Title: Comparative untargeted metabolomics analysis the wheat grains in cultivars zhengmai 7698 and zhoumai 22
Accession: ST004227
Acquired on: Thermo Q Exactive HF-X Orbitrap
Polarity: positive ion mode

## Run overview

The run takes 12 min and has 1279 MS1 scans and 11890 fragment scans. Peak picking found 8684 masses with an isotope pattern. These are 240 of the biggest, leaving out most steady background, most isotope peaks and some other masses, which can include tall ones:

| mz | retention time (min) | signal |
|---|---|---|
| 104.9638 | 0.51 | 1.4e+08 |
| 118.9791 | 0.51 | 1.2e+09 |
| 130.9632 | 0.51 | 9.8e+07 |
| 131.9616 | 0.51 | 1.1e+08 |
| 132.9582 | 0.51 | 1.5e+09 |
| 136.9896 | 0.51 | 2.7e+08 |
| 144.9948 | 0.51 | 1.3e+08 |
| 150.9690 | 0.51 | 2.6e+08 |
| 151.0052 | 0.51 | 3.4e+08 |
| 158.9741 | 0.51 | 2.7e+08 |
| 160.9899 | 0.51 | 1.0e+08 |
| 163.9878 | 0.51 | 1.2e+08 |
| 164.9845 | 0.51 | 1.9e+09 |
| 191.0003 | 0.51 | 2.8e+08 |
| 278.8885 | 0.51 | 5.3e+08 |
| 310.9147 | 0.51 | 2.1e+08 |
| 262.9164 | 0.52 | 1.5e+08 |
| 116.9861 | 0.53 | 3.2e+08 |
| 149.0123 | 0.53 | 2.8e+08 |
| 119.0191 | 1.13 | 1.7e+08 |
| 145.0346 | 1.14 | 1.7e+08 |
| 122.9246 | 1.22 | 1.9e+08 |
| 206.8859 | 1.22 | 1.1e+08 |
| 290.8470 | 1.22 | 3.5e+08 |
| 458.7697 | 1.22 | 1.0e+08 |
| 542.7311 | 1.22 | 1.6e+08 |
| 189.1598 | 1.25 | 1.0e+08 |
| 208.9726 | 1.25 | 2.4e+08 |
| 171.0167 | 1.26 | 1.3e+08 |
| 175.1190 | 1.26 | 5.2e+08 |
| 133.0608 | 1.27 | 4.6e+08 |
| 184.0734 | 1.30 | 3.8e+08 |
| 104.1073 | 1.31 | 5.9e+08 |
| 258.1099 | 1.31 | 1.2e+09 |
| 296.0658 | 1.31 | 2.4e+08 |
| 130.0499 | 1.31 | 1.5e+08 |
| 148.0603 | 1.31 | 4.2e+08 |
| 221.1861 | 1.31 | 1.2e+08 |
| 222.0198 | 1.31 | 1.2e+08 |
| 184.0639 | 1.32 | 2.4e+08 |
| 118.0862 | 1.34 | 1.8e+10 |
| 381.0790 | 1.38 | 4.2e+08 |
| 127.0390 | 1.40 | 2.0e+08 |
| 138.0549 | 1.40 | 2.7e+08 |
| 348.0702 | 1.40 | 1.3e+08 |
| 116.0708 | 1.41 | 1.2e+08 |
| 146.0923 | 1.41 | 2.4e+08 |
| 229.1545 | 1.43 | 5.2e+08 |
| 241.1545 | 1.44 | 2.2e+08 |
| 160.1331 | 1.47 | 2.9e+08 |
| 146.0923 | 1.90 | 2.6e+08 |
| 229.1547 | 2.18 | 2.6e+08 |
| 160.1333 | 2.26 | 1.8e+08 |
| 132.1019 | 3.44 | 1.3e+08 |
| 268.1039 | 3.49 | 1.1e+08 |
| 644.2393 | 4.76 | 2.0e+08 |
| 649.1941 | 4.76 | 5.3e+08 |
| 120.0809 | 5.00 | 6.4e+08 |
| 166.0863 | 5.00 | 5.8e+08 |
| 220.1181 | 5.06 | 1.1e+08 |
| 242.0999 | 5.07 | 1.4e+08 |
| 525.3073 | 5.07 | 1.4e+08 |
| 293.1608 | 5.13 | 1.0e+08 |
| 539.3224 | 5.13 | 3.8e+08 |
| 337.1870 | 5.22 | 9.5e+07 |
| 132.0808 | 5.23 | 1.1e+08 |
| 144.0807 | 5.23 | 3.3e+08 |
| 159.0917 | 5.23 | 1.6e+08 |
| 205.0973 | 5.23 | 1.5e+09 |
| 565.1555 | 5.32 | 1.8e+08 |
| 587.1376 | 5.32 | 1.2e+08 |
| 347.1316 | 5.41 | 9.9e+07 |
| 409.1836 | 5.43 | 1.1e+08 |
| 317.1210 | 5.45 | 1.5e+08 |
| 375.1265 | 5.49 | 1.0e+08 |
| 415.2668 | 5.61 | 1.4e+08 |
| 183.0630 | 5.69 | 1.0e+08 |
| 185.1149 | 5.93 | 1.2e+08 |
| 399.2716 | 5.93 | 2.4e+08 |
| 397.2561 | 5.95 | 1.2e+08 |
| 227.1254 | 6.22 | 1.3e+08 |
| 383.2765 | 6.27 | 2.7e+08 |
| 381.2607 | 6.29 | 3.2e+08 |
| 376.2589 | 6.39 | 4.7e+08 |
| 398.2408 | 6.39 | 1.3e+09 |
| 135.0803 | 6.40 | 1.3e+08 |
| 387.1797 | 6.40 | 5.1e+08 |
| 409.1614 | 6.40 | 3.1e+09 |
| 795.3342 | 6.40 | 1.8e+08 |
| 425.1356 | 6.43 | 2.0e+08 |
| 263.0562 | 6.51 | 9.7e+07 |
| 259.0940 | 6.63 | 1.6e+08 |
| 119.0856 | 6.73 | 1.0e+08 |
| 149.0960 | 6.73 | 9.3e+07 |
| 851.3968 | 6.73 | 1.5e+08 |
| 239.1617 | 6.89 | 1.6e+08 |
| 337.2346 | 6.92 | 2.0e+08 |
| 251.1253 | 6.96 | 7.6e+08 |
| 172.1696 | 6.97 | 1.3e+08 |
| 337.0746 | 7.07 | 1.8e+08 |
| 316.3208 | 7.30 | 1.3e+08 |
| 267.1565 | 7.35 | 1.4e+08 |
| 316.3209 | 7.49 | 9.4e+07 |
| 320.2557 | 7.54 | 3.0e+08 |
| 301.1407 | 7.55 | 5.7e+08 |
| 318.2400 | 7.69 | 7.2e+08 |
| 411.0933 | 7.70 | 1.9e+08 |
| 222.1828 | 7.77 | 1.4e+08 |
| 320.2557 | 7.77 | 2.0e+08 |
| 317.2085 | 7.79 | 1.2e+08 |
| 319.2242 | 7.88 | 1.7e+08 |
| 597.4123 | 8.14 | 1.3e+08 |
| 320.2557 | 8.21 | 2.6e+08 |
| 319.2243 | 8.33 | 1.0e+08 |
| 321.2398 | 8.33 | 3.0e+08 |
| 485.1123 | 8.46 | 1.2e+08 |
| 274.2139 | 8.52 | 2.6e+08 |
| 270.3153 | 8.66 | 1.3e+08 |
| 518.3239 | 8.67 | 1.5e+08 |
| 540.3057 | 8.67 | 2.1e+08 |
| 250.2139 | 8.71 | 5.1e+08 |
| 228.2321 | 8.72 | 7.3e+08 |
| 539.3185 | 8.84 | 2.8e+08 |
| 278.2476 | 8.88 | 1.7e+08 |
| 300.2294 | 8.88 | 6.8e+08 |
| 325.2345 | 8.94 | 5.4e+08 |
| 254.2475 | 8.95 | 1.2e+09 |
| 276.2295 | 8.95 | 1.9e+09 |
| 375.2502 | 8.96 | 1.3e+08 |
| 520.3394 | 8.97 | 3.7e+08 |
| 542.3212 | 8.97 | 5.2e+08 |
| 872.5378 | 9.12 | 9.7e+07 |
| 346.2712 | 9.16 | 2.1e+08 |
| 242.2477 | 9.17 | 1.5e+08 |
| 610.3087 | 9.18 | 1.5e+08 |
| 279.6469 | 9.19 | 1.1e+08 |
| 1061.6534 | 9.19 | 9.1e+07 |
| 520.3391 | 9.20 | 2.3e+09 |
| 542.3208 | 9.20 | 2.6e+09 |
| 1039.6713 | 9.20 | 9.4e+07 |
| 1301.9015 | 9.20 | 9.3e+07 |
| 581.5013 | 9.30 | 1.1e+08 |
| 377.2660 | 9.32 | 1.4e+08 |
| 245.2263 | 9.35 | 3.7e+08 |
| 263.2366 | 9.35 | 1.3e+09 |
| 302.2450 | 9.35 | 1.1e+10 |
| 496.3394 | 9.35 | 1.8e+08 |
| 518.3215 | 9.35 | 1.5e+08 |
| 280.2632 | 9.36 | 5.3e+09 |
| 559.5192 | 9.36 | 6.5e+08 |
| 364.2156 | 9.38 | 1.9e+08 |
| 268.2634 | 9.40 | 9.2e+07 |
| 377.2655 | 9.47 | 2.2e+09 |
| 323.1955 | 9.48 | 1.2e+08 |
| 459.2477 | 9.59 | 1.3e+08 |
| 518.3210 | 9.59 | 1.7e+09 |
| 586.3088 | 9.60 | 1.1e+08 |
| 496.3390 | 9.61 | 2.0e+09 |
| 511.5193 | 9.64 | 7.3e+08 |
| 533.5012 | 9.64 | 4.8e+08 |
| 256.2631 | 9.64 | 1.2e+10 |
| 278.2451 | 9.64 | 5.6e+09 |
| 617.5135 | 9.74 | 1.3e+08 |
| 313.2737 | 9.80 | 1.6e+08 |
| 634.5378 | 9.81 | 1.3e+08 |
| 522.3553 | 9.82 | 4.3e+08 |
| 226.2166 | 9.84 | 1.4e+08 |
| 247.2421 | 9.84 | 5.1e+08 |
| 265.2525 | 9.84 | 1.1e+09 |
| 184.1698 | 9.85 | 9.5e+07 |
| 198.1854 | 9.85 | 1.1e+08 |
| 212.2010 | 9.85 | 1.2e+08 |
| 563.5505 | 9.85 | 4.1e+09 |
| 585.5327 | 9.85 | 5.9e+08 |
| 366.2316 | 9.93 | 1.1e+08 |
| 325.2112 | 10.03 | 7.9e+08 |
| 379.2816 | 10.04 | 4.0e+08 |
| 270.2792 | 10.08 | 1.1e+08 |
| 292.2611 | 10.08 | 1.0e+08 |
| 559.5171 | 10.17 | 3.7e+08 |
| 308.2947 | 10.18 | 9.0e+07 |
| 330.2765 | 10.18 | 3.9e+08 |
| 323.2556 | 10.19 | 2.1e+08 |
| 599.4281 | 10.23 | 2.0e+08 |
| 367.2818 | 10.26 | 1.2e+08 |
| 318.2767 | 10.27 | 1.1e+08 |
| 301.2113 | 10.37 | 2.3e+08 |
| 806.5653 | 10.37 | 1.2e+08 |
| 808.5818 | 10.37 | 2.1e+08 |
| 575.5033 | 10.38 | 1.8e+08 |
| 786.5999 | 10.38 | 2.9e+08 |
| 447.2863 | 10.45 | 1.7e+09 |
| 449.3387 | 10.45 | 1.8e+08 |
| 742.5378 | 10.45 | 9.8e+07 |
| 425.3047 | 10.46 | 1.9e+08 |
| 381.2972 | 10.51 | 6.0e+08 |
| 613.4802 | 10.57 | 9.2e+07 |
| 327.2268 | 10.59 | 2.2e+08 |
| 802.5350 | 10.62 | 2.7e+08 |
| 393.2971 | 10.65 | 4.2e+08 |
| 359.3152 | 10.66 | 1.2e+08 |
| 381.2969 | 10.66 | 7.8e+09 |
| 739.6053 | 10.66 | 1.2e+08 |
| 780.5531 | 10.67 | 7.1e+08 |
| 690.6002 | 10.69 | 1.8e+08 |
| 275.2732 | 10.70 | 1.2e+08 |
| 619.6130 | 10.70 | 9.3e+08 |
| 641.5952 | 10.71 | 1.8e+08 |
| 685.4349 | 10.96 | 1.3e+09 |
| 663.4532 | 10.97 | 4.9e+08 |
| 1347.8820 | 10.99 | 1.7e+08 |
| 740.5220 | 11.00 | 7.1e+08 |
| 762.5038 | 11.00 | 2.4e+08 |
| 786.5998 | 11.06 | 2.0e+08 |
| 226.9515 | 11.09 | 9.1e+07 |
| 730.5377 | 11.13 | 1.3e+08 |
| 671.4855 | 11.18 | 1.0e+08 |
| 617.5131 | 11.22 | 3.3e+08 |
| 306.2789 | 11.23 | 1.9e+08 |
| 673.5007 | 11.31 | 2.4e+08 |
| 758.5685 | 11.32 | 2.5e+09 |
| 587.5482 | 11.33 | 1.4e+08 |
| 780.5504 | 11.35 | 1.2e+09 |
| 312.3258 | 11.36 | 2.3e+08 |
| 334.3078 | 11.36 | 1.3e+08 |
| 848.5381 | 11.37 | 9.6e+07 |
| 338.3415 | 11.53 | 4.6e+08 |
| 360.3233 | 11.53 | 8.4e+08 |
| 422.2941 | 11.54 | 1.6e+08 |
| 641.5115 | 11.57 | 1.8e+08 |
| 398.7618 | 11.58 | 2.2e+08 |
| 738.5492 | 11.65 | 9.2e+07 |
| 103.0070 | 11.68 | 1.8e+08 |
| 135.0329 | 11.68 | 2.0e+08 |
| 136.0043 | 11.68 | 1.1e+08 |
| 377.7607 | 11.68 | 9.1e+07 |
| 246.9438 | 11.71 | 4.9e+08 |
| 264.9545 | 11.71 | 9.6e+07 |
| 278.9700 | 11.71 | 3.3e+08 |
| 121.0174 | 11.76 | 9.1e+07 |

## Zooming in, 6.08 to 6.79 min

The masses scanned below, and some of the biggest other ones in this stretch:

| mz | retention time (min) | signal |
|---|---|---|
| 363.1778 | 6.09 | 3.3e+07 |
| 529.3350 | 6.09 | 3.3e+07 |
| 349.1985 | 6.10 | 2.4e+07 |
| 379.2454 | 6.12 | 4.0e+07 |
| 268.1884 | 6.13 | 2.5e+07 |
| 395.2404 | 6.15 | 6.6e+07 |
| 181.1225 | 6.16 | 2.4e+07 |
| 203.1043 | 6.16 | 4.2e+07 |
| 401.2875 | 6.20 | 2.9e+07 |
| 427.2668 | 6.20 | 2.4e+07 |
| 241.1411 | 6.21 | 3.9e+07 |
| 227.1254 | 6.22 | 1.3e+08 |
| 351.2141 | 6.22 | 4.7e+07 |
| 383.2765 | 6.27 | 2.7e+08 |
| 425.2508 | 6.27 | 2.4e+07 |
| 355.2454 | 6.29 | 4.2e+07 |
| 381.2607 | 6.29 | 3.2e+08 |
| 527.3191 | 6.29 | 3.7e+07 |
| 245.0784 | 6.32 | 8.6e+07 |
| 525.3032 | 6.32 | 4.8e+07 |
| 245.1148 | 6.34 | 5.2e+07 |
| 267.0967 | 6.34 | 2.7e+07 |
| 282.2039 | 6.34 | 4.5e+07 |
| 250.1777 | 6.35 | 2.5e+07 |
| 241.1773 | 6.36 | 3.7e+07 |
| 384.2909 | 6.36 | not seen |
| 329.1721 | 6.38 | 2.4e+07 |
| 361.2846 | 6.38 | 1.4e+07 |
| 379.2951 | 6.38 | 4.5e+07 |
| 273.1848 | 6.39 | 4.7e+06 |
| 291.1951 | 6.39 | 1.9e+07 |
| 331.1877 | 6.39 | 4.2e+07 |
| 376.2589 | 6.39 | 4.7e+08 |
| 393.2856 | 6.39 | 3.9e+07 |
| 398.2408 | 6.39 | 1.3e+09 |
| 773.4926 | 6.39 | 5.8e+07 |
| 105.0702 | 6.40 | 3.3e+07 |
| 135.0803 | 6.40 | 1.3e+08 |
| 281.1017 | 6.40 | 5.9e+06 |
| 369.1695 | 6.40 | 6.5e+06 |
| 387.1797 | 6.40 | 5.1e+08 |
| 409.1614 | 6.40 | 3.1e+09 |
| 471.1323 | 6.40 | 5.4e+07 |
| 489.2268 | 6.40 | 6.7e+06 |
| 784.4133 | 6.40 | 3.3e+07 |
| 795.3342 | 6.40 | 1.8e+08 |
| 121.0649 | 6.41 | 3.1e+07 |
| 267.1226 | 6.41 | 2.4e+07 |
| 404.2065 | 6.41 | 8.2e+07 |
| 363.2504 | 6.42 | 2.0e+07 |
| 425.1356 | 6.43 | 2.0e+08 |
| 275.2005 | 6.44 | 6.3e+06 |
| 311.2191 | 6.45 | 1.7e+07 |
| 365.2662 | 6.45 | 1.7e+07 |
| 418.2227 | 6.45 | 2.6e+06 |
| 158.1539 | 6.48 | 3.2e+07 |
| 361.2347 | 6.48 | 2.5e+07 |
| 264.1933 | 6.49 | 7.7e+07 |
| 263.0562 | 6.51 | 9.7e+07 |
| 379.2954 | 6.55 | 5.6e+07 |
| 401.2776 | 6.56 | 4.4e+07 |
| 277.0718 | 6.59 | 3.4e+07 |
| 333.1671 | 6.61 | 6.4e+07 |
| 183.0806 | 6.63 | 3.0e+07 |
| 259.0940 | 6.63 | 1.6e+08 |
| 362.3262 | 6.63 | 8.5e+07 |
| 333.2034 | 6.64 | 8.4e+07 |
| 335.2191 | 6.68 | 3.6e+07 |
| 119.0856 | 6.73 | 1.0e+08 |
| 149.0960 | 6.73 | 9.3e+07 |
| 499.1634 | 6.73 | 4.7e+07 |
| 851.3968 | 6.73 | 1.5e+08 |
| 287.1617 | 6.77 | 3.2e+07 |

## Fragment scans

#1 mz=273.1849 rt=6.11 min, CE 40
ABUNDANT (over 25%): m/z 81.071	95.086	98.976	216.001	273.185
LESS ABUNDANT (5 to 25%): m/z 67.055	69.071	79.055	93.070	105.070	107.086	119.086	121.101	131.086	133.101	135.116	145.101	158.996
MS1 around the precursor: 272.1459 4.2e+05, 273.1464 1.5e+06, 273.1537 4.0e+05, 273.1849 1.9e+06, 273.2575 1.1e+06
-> Ion formula C18H25O2+; adduct and structure open.
Assigned peaks: 67.055 C5H7+ | 69.071 C5H9+ | 79.055 C6H7+ | 81.071 C6H9+ | 93.070 C7H9+ | 95.086 C7H11+ | 105.070 C8H9+ | 107.086 C8H11+ | 119.086 C9H11+ | 121.101 C9H13+ | 131.086 C10H11+ | 133.101 C10H13+ | 135.116 C10H15+ | 145.101 C11H13+ | 273.185 C18H25O2+ precursor

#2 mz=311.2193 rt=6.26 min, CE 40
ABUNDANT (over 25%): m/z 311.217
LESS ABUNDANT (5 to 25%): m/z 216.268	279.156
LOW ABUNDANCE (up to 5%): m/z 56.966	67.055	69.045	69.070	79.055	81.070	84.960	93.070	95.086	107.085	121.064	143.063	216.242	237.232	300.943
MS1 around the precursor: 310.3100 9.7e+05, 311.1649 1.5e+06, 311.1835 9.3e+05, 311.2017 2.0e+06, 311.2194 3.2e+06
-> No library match. No confident formula. Fragments with one fitting formula: 107.085 C8H11+, 95.086 C7H11+, 93.070 C7H9+, 81.070 C6H9+, 79.055 C6H7+, 69.070 C5H9+, 69.045 C3H5N2+, 67.055 C5H7+. The spectrum may be mixed.

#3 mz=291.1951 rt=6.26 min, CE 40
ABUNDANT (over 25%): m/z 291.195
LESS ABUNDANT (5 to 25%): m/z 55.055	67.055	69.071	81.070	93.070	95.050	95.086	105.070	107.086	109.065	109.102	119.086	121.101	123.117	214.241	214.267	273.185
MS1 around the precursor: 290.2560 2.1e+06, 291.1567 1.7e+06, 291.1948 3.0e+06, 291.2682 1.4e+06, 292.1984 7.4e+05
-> Ion formula C18H27O3+; adduct and structure open.
Assigned peaks: 55.055 C4H7+ | 67.055 C5H7+ | 69.071 C5H9+ | 81.070 C6H9+ | 93.070 C7H9+ | 95.050 C6H7O+ | 95.086 C7H11+ | 105.070 C8H9+ | 107.086 C8H11+ | 109.065 C7H9O+ | 109.102 C8H13+ | 119.086 C9H11+ | 121.101 C9H13+ | 123.117 C9H15+ | 273.185 C18H25O2+ | 291.195 C18H27O3+ precursor

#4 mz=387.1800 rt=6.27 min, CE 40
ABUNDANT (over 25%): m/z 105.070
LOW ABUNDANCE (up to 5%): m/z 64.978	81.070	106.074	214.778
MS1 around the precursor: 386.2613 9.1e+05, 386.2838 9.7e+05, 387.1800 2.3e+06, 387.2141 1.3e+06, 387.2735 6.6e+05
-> Likely formula C22H26O6 ([M+H]+, ion C22H27O6+). The spectrum may be mixed.
Structure candidates for C22H26O6 [M+H]+, most likely first: Cc1ccc(C2OC3COC(c4ccc(C)cc4)OC3C(C(O)CO)O2)cc1 (51%) | Cc1ccc(C2OCC(C3OC(c4ccc(C)cc4)OC3C(O)CO)O2)cc1 (5%) | Cc1ccc(C2OCC(C(O)C(O)C3COC(c4ccc(C)cc4)O3)O2)cc1 (4%) | something else (40%)
Assigned peaks: 105.070 C8H9+

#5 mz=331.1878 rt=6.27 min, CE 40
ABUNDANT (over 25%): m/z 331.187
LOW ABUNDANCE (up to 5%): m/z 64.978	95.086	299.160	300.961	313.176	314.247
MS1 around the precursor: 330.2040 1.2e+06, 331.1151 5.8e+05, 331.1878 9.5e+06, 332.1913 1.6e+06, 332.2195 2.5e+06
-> Ion formula probably C18H28NaO4+.

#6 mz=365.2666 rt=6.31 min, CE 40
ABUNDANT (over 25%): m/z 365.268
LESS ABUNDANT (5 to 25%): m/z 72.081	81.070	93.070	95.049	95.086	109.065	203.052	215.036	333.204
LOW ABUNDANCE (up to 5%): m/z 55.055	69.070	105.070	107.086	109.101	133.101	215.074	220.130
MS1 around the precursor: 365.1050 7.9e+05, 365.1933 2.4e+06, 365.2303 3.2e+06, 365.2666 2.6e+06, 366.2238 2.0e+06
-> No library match. No confident formula. Fragments with one fitting formula: 109.101 C8H13+, 109.065 C7H9O+, 107.086 C8H11+, 105.070 C8H9+, 95.086 C7H11+, 95.049 C6H7O+, 93.070 C7H9+, 81.070 C6H9+, 72.081 C4H10N+, 69.070 C5H9+, 55.055 C4H7+. The spectrum may be mixed.

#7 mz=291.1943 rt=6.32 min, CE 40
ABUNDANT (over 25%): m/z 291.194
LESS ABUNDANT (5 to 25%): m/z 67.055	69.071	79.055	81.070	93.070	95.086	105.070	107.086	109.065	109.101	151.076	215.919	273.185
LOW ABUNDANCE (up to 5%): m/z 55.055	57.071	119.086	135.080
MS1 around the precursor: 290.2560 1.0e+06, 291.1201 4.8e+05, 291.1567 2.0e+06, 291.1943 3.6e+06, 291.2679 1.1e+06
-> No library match. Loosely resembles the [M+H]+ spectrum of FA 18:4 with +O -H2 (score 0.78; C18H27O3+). Tentative formulas, best first: C18H27O3+, score 0.89. Assuming C18H27O3+: peaks explained: 273.185 C18H25O2+, 151.076 C9H11O2+, 135.080 C9H11O+, 119.086 C9H11+, 109.101 C8H13+, 109.065 C7H9O+, 107.086 C8H11+, 105.070 C8H9+, 95.086 C7H11+, 93.070 C7H9+, 81.070 C6H9+, 79.055 C6H7+, 69.071 C5H9+, 67.055 C5H7+, 57.071 C4H9+, 55.055 C4H7+. Losses from the precursor: H2O to 273.185. The spectrum may be mixed.

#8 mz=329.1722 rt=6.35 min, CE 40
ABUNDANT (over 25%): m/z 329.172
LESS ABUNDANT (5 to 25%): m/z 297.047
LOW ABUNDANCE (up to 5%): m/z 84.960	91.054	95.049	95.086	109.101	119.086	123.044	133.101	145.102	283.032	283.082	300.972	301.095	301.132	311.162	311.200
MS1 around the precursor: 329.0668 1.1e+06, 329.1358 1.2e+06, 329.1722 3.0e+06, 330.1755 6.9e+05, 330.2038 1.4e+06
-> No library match. No confident formula. Fragments with one fitting formula: 145.102 C11H13+, 133.101 C10H13+, 119.086 C9H11+, 109.101 C8H13+, 95.086 C7H11+, 95.049 C6H7O+, 91.054 C7H7+. Commonly read as 91.054 (benzyl or tropylium), though other structures fit. The spectrum may be mixed.

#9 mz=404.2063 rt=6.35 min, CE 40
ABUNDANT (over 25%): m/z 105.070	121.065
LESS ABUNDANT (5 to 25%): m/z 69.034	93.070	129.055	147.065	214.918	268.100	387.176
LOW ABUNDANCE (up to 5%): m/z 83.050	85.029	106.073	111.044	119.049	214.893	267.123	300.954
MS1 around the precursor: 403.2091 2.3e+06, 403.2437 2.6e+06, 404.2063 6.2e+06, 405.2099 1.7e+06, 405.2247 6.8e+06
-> Comes out with scan 4, and the two masses fit one molecule, C22H26O6, as [M+H]+ there and [M+NH4]+ here. So this ion is probably C22H30NO6+.
Assigned peaks: 69.034 C4H5O+ | 85.029 C4H5O2+ | 93.070 C7H9+ | 105.070 C8H9+ | 121.065 C8H9O+ | 129.055 C6H9O3+ | 147.065 C6H11O4+ | 267.123 C14H19O5+

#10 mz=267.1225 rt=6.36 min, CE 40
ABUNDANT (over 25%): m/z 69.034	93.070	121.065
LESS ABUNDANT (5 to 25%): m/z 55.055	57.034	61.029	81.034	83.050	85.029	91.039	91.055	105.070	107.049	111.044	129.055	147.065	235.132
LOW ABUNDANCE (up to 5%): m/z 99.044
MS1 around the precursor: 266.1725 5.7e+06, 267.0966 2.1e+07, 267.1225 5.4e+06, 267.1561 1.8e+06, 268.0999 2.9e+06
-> Ion formula C14H19O5+; adduct and structure open.
Structure candidates for C14H20O6 [M+H-H2O]+, most likely first: Cc1ccc(C2OC(CO)C(O)C(C(O)CO)O2)cc1 (6%) | Cc1ccc(C2OCC(O)C(C(O)C(O)CO)O2)cc1 (6%) | something else (88%)
Assigned peaks: 55.055 C4H7+ | 57.034 C3H5O+ | 61.029 C2H5O2+ | 69.034 C4H5O+ | 81.034 C5H5O+ | 83.050 C5H7O+ | 85.029 C4H5O2+ | 91.039 C3H7O3+ | 91.055 C7H7+ | 93.070 C7H9+ | 99.044 C5H7O2+ | 105.070 C8H9+ | 107.049 C7H7O+ | 111.044 C6H7O2+ | 121.065 C8H9O+ | 129.055 C6H9O3+ | 147.065 C6H11O4+

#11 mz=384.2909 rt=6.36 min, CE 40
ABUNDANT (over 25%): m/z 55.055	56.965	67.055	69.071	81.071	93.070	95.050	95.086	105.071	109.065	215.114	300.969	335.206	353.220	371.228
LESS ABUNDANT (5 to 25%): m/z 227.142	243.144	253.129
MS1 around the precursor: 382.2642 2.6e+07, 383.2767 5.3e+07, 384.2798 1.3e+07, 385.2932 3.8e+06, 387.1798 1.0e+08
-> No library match. No confident formula. Fragments with one fitting formula: 109.065 C7H9O+, 105.071 C8H9+, 95.086 C7H11+, 95.050 C6H7O+, 93.070 C7H9+, 81.071 C6H9+, 69.071 C5H9+, 67.055 C5H7+, 55.055 C4H7+.

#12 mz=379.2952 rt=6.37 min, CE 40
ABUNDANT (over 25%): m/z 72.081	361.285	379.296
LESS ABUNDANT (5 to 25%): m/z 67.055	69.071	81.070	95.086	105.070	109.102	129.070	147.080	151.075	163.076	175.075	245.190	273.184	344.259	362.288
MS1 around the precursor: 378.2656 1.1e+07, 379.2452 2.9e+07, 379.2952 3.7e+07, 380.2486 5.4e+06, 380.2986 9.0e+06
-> Likely formula C22H38N2O3 ([M+H]+, ion C22H39N2O3+).
Assigned peaks: 67.055 C5H7+ | 69.071 C5H9+ | 72.081 C4H10N+ | 81.070 C6H9+ | 95.086 C7H11+ | 105.070 C8H9+ | 109.102 C8H13+ | 129.070 C10H9+ | 147.080 C10H11O+ | 151.075 C9H11O2+ | 163.076 C10H11O2+ | 175.075 C11H11O2+ | 245.190 C17H25O+ | 344.259 C22H34NO2+ | 361.285 C22H37N2O2+ | 379.296 C22H39N2O3+ precursor

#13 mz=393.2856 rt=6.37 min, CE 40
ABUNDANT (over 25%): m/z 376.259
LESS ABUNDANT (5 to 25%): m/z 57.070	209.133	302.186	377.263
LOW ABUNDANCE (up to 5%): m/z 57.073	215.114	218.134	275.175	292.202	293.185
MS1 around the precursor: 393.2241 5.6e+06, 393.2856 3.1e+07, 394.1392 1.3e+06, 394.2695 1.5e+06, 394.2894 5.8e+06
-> [M+NH4]+ of C21H33N3O3; best candidate, uncertain: CC(C)(C)C(=O)Nc1cc(NC(=O)C(C)(C)C)cc(NC(=O)C(C)(C)C)c1.
Structure candidates for C21H33N3O3 [M+NH4]+, most likely first: CC(C)(C)C(=O)Nc1cc(NC(=O)C(C)(C)C)cc(NC(=O)C(C)(C)C)c1 (66%) | N-[3,5-bis(2-methylbutanoylamino)phenyl]-2-methylbutanamide, CCC(C)C(=O)Nc1cc(NC(=O)C(C)CC)cc(NC(=O)C(C)CC)c1 (5%) | something else (29%)
Assigned peaks: 57.070 C4H9+ | 209.133 C16H17+ | 292.202 C16H26N3O2+ | 376.259 C21H34N3O3+

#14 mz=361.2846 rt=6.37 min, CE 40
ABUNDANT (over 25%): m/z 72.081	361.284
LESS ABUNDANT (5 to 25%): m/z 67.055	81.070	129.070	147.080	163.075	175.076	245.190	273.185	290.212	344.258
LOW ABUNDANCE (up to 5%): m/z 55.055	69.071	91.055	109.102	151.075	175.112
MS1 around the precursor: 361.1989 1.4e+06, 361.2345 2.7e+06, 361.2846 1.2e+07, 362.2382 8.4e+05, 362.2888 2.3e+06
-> Elutes with scan 12, and the two masses fit one molecule, C22H38N2O3, as [M+H]+ there and [M+H-H2O]+ here. The ion is then C22H37N2O2+.
Assigned peaks: 55.055 C4H7+ | 67.055 C5H7+ | 69.071 C5H9+ | 72.081 C4H10N+ | 81.070 C6H9+ | 91.055 C7H7+ | 109.102 C8H13+ | 129.070 C10H9+ | 147.080 C10H11O+ | 151.075 C9H11O2+ | 163.075 C10H11O2+ | 175.076 C11H11O2+ | 175.112 C12H15O+ | 245.190 C17H25O+ | 273.185 C18H25O2+ | 290.212 C18H28NO2+ | 344.258 C22H34NO2+ | 361.284 C22H37N2O2+ precursor

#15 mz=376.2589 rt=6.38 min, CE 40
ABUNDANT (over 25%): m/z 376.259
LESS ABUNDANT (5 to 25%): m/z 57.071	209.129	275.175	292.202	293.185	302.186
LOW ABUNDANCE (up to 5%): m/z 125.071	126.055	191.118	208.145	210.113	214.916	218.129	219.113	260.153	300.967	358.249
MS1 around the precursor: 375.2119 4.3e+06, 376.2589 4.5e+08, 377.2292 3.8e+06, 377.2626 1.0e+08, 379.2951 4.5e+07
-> Appears at about the same time as scan 13, and the two masses fit one molecule, C21H33N3O3, as [M+NH4]+ there and [M+H]+ here. That would make the ion C21H34N3O3+.
Assigned peaks: 57.071 C4H9+ | 125.071 C6H9N2O+ | 126.055 C6H8NO2+ | 191.118 C11H15N2O+ | 208.145 C11H18N3O+ | 209.129 C11H17N2O2+ | 210.113 C11H16NO3+ | 218.129 C12H16N3O+ | 219.113 C12H15N2O2+ | 275.175 C16H23N2O2+ | 292.202 C16H26N3O2+ | 293.185 C16H25N2O3+ | 302.186 C17H24N3O2+ | 358.249 C21H32N3O2+ | 376.259 C21H34N3O3+ precursor

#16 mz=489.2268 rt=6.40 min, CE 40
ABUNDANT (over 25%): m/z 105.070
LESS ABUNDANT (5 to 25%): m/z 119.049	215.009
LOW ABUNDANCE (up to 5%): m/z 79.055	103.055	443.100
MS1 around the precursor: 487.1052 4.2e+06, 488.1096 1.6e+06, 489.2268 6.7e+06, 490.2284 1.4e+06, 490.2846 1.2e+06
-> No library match. Tentative formulas, best first: C22H37N2O8S+, score 0.10. Fragments with one fitting formula: 105.070 C8H9+.

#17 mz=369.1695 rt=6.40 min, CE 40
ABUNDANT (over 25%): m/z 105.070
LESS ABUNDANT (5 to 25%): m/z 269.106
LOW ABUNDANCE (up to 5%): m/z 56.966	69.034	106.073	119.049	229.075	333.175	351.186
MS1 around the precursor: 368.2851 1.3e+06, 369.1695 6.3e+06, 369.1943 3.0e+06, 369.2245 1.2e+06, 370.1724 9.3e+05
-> Ion formula C22H25O5+; adduct and structure open.
Assigned peaks: 105.070 C8H9+

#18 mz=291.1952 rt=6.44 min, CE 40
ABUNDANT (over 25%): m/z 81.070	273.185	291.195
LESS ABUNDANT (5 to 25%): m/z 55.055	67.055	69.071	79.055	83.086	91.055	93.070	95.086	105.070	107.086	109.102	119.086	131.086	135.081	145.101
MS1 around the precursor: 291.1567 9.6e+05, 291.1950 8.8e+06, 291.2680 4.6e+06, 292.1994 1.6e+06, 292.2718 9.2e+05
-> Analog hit: FA 18:3;O2 | [M+H-H2O]+ | delta -2.0157 | -H2. Ion formula C18H27O3+. The formula is firmer than the structure.
Assigned peaks: 55.055 C4H7+ | 67.055 C5H7+ | 69.071 C5H9+ | 79.055 C6H7+ | 81.070 C6H9+ | 83.086 C6H11+ | 91.055 C7H7+ | 93.070 C7H9+ | 95.086 C7H11+ | 105.070 C8H9+ | 107.086 C8H11+ | 109.102 C8H13+ | 119.086 C9H11+ | 131.086 C10H11+ | 135.081 C9H11O+ | 145.101 C11H13+ | 273.185 C18H25O2+ | 291.195 C18H27O3+ precursor

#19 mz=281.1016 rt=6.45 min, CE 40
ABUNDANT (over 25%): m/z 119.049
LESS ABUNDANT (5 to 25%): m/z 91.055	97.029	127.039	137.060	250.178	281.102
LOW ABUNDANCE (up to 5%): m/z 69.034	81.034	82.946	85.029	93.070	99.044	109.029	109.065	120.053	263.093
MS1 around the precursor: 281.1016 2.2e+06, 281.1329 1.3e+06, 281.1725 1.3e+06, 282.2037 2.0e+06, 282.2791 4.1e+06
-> Ion formula C14H17O6+; adduct and structure open.
Assigned peaks: 85.029 C4H5O2+ | 91.055 C7H7+ | 93.070 C7H9+ | 97.029 C5H5O2+ | 119.049 C8H7O+ | 127.039 C6H7O3+ | 137.060 C8H9O2+ | 281.102 C14H17O6+ precursor

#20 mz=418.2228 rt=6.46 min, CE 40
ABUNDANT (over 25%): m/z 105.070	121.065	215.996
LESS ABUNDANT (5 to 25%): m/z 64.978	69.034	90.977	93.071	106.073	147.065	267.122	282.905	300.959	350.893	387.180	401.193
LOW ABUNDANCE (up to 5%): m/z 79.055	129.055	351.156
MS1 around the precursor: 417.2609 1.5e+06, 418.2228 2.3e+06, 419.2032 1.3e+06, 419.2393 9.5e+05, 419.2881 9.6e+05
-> C22H29N5NaO2+ fits the precursor's mass; [M+Na]+ of C22H29N5O2. Structure not assigned.
Assigned peaks: 69.034 C4H5O+ | 93.071 C7H9+ | 105.070 C8H9+ | 121.065 C8H9O+ | 147.065 C5H8N4Na+ | 267.122 C13H16N4NaO+ | 387.180 C21H24N4NaO2+

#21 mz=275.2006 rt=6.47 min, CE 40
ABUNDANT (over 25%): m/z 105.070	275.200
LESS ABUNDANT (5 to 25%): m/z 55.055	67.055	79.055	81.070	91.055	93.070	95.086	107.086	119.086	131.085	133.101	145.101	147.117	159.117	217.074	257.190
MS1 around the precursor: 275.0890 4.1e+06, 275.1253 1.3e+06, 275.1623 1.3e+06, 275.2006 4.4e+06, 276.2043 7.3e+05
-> Ion formula C18H27O2+; adduct and structure open. Likely class: Fatty Acyls.
Assigned peaks: 55.055 C4H7+ | 67.055 C5H7+ | 79.055 C6H7+ | 81.070 C6H9+ | 91.055 C7H7+ | 93.070 C7H9+ | 95.086 C7H11+ | 105.070 C8H9+ | 107.086 C8H11+ | 119.086 C9H11+ | 131.085 C10H11+ | 133.101 C10H13+ | 145.101 C11H13+ | 147.117 C11H15+ | 159.117 C12H15+ | 257.190 C18H25O+ | 275.200 C18H27O2+ precursor

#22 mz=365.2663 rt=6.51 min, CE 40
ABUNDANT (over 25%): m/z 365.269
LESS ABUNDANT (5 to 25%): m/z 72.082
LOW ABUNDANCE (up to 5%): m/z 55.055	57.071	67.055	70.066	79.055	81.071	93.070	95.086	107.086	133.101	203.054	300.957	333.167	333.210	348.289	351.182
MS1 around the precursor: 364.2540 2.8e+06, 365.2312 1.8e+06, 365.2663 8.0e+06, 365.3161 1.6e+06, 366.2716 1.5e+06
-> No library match. No confident formula. Fragments with one fitting formula: 133.101 C10H13+, 107.086 C8H11+, 95.086 C7H11+, 93.070 C7H9+, 81.071 C6H9+, 79.055 C6H7+, 72.082 C4H10N+, 70.066 C4H8N+, 67.055 C5H7+, 57.071 C4H9+, 55.055 C4H7+. Commonly read as 70.066 (proline immonium), though other structures fit.

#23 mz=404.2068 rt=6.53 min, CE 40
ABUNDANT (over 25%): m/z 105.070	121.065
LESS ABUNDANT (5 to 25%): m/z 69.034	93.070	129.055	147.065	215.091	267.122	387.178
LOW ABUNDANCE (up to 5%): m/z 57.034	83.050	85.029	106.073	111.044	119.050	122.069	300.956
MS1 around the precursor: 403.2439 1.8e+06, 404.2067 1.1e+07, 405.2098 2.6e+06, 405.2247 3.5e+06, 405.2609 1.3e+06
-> This mass peaks at the same time as that of scan 4, and together they fit one molecule, C22H26O6, as [M+H]+ there and [M+NH4]+ here. That would make the ion C22H30NO6+.
Structure candidates for C22H26O6 [M+NH4]+, most likely first: Cc1ccc(C2OC3COC(c4ccc(C)cc4)OC3C(C(O)CO)O2)cc1 (47%) | Cc1ccc(C2OCC(C(O)C(O)C3COC(c4ccc(C)cc4)O3)O2)cc1 (9%) | Cc1ccccc1C1OC2COC(c3ccccc3C)OC2C(C(O)CO)O1 (4%) | Cc1ccc(C2OCC(C3OC(c4ccc(C)cc4)OC3C(O)CO)O2)cc1 (3%) | something else (37%)
Assigned peaks: 69.034 C4H5O+ | 93.070 C7H9+ | 105.070 C8H9+ | 121.065 C8H9O+ | 129.055 C6H9O3+ | 147.065 C6H11O4+

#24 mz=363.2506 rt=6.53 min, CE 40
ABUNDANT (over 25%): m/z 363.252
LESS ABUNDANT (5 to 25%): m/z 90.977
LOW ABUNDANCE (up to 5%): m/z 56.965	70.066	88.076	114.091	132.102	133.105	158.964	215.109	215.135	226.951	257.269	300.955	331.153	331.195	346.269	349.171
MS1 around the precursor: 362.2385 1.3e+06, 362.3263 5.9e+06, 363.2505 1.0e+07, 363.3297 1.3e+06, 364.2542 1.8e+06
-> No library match. No confident formula. Fragments with one fitting formula: 114.091 C6H12NO+, 88.076 C4H10NO+, 70.066 C4H8N+. Commonly read as 70.066 (proline immonium), though other structures fit.

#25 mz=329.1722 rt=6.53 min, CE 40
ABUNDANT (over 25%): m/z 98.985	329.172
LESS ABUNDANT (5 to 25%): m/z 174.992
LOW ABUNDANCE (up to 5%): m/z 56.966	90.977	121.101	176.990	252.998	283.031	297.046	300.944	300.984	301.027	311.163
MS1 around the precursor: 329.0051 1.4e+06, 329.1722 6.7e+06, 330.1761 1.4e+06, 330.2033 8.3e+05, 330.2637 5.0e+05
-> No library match. No confident formula.

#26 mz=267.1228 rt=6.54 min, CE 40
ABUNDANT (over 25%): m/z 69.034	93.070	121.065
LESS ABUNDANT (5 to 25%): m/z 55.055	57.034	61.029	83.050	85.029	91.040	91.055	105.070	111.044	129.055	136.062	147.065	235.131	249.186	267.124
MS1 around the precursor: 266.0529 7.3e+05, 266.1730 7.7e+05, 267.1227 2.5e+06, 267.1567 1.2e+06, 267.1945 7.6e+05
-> Ion formula C14H19O5+; adduct and structure open.
Structure candidates for C14H20O6 [M+H-H2O]+, most likely first: Cc1ccc(C2OC(CO)C(O)C(C(O)CO)O2)cc1 (6%) | Cc1ccc(C2OCC(O)C(C(O)C(O)CO)O2)cc1 (6%) | something else (88%)
Assigned peaks: 55.055 C4H7+ | 57.034 C3H5O+ | 61.029 C2H5O2+ | 69.034 C4H5O+ | 83.050 C5H7O+ | 85.029 C4H5O2+ | 91.040 C3H7O3+ | 91.055 C7H7+ | 93.070 C7H9+ | 105.070 C8H9+ | 111.044 C6H7O2+ | 121.065 C8H9O+ | 129.055 C6H9O3+ | 147.065 C6H11O4+ | 267.124 C14H19O5+ precursor

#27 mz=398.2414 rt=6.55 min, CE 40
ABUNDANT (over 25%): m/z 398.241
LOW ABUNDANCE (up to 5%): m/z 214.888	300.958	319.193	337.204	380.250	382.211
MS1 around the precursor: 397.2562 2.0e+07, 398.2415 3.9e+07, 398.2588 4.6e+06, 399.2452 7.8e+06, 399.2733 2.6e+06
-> Elutes with scan 13, and together they fit one molecule, C21H33N3O3, as [M+NH4]+ there and [M+Na]+ here. That would make the ion C21H33N3NaO3+.

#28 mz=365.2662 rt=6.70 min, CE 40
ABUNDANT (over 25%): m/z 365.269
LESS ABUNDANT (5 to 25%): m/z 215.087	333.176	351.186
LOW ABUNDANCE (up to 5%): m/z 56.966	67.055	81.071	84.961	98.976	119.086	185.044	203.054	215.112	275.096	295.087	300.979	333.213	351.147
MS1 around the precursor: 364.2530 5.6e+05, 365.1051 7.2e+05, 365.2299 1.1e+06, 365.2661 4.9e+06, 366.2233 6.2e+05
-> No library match. No confident formula. Fragments with one fitting formula: 119.086 C9H11+, 81.071 C6H9+, 67.055 C5H7+.

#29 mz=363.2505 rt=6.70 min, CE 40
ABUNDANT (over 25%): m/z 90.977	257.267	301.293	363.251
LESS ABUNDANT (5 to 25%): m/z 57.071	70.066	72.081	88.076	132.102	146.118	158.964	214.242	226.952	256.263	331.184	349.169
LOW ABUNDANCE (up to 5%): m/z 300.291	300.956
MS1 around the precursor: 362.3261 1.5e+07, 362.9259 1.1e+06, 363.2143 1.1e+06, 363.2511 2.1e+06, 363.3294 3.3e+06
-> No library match. No confident formula. Fragments with one fitting formula: 146.118 C7H16NO2+, 88.076 C4H10NO+, 72.081 C4H10N+, 70.066 C4H8N+, 57.071 C4H9+. Commonly read as 70.066 (proline immonium), though other structures fit. The spectrum may be mixed.

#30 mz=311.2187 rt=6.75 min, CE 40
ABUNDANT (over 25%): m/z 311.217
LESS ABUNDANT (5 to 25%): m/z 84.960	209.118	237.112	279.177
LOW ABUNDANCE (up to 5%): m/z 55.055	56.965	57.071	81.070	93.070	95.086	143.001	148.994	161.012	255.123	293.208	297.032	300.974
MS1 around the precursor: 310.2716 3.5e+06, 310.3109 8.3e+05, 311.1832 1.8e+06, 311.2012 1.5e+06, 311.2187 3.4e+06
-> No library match. No confident formula. Losses from the precursor: H2O to 293.208. Fragments with one fitting formula: 95.086 C7H11+, 93.070 C7H9+, 81.070 C6H9+, 57.071 C4H9+, 55.055 C4H7+.

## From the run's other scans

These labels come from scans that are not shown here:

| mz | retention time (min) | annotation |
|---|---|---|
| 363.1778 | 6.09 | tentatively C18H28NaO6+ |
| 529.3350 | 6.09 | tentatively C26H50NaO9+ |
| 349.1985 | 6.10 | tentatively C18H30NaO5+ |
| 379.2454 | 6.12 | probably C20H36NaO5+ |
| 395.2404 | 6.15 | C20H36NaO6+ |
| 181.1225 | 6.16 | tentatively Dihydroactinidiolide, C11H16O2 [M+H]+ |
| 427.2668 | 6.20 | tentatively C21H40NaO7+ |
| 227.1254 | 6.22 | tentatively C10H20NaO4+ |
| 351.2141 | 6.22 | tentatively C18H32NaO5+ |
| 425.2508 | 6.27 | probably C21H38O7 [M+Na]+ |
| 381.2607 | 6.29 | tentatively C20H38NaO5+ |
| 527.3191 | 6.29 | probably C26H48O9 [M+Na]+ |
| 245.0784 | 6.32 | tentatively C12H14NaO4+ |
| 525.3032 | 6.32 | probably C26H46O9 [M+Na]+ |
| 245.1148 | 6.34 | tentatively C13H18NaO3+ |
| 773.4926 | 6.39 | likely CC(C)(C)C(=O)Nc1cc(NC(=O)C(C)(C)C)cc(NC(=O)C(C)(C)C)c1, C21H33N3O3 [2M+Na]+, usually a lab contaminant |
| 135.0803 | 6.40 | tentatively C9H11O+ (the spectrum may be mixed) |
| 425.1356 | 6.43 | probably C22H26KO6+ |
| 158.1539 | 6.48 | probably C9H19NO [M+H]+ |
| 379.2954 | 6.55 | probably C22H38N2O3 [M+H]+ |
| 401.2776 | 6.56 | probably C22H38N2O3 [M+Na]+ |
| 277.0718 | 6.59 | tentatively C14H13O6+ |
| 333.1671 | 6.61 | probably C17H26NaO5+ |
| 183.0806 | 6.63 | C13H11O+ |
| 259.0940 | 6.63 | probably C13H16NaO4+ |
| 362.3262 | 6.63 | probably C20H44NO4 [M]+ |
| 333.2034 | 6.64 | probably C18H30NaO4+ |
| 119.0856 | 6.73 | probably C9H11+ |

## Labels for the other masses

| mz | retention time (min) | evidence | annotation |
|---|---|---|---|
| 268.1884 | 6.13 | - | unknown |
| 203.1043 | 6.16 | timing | probably [M+Na]+ of the molecule that gives 181.1225 (tentatively Dihydroactinidiolide) |
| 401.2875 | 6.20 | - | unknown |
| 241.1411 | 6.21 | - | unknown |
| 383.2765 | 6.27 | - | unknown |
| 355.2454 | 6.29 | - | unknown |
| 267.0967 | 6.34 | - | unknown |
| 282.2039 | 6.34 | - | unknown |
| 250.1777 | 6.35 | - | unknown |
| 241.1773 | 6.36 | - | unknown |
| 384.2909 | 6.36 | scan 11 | unknown |
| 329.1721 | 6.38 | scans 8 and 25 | unknown |
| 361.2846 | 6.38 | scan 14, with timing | probably [M+H-H2O]+ of the molecule that gives 379.2951 (C22H38N2O3) |
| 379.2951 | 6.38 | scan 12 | probably C22H38N2O3 [M+H]+ |
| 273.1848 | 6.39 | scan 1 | C18H25O2+ |
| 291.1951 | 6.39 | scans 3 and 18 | C18H27O3+ |
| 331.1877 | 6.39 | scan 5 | tentatively C18H28NaO4+ |
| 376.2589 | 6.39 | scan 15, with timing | probably [M+H]+ of the molecule that gives 773.4926 (C21H33N3O3), usually a lab contaminant |
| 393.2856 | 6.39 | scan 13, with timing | probably [M+NH4]+ of the molecule that gives 773.4926 (C21H33N3O3), usually a lab contaminant |
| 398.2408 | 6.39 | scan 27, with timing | probably [M+Na]+ of the molecule that gives 773.4926 (C21H33N3O3), usually a lab contaminant |
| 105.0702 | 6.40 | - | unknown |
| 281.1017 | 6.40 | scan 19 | C14H17O6+ |
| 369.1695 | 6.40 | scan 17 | C22H25O5+ |
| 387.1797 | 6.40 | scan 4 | probably C22H26O6 [M+H]+ (the spectrum may be mixed) |
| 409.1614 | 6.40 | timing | probably [M+Na]+ of the molecule that gives 387.1797 (C22H26O6) |
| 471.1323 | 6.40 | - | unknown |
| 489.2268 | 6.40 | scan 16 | unknown |
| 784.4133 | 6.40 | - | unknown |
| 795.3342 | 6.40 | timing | probably [2M+Na]+ of the molecule that gives 387.1797 (C22H26O6) |
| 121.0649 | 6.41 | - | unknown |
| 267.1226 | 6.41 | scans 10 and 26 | C14H19O5+ |
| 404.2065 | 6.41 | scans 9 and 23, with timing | probably [M+NH4]+ of the molecule that gives 387.1797 (C22H26O6) |
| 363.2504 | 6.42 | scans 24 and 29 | unknown |
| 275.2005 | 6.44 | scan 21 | C18H27O2+ |
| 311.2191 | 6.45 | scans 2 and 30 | unknown |
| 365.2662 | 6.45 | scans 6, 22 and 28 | unknown |
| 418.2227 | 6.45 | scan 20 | probably C22H29N5O2 [M+Na]+ |
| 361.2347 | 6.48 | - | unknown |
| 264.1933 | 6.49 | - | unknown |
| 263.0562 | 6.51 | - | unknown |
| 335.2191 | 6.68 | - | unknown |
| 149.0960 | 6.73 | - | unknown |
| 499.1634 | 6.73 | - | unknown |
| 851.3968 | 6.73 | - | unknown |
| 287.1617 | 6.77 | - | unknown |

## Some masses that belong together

- At 6.16 min, 2 masses probably come from one molecule, tentatively Dihydroactinidiolide (C11H16O2): 181.1225 [M+H]+ and 203.1043 [M+Na]+.
- At 6.38 min, 2 masses probably come from one molecule, C22H38N2O3: 379.2951 [M+H]+ and 361.2846 [M+H-H2O]+.
- At 6.39 min, 4 masses probably come from one molecule, likely CC(C)(C)C(=O)Nc1cc(NC(=O)C(C)(C)C)cc(NC(=O)C(C)(C)C)c1 (C21H33N3O3), usually a lab contaminant: 773.4926 [2M+Na]+, 376.2589 [M+H]+, 398.2408 [M+Na]+ and 393.2856 [M+NH4]+.
- At 6.40 min, 4 masses probably come from one molecule, C22H26O6: 387.1797 [M+H]+, 409.1614 [M+Na]+, 404.2065 [M+NH4]+ and 795.3342 [2M+Na]+.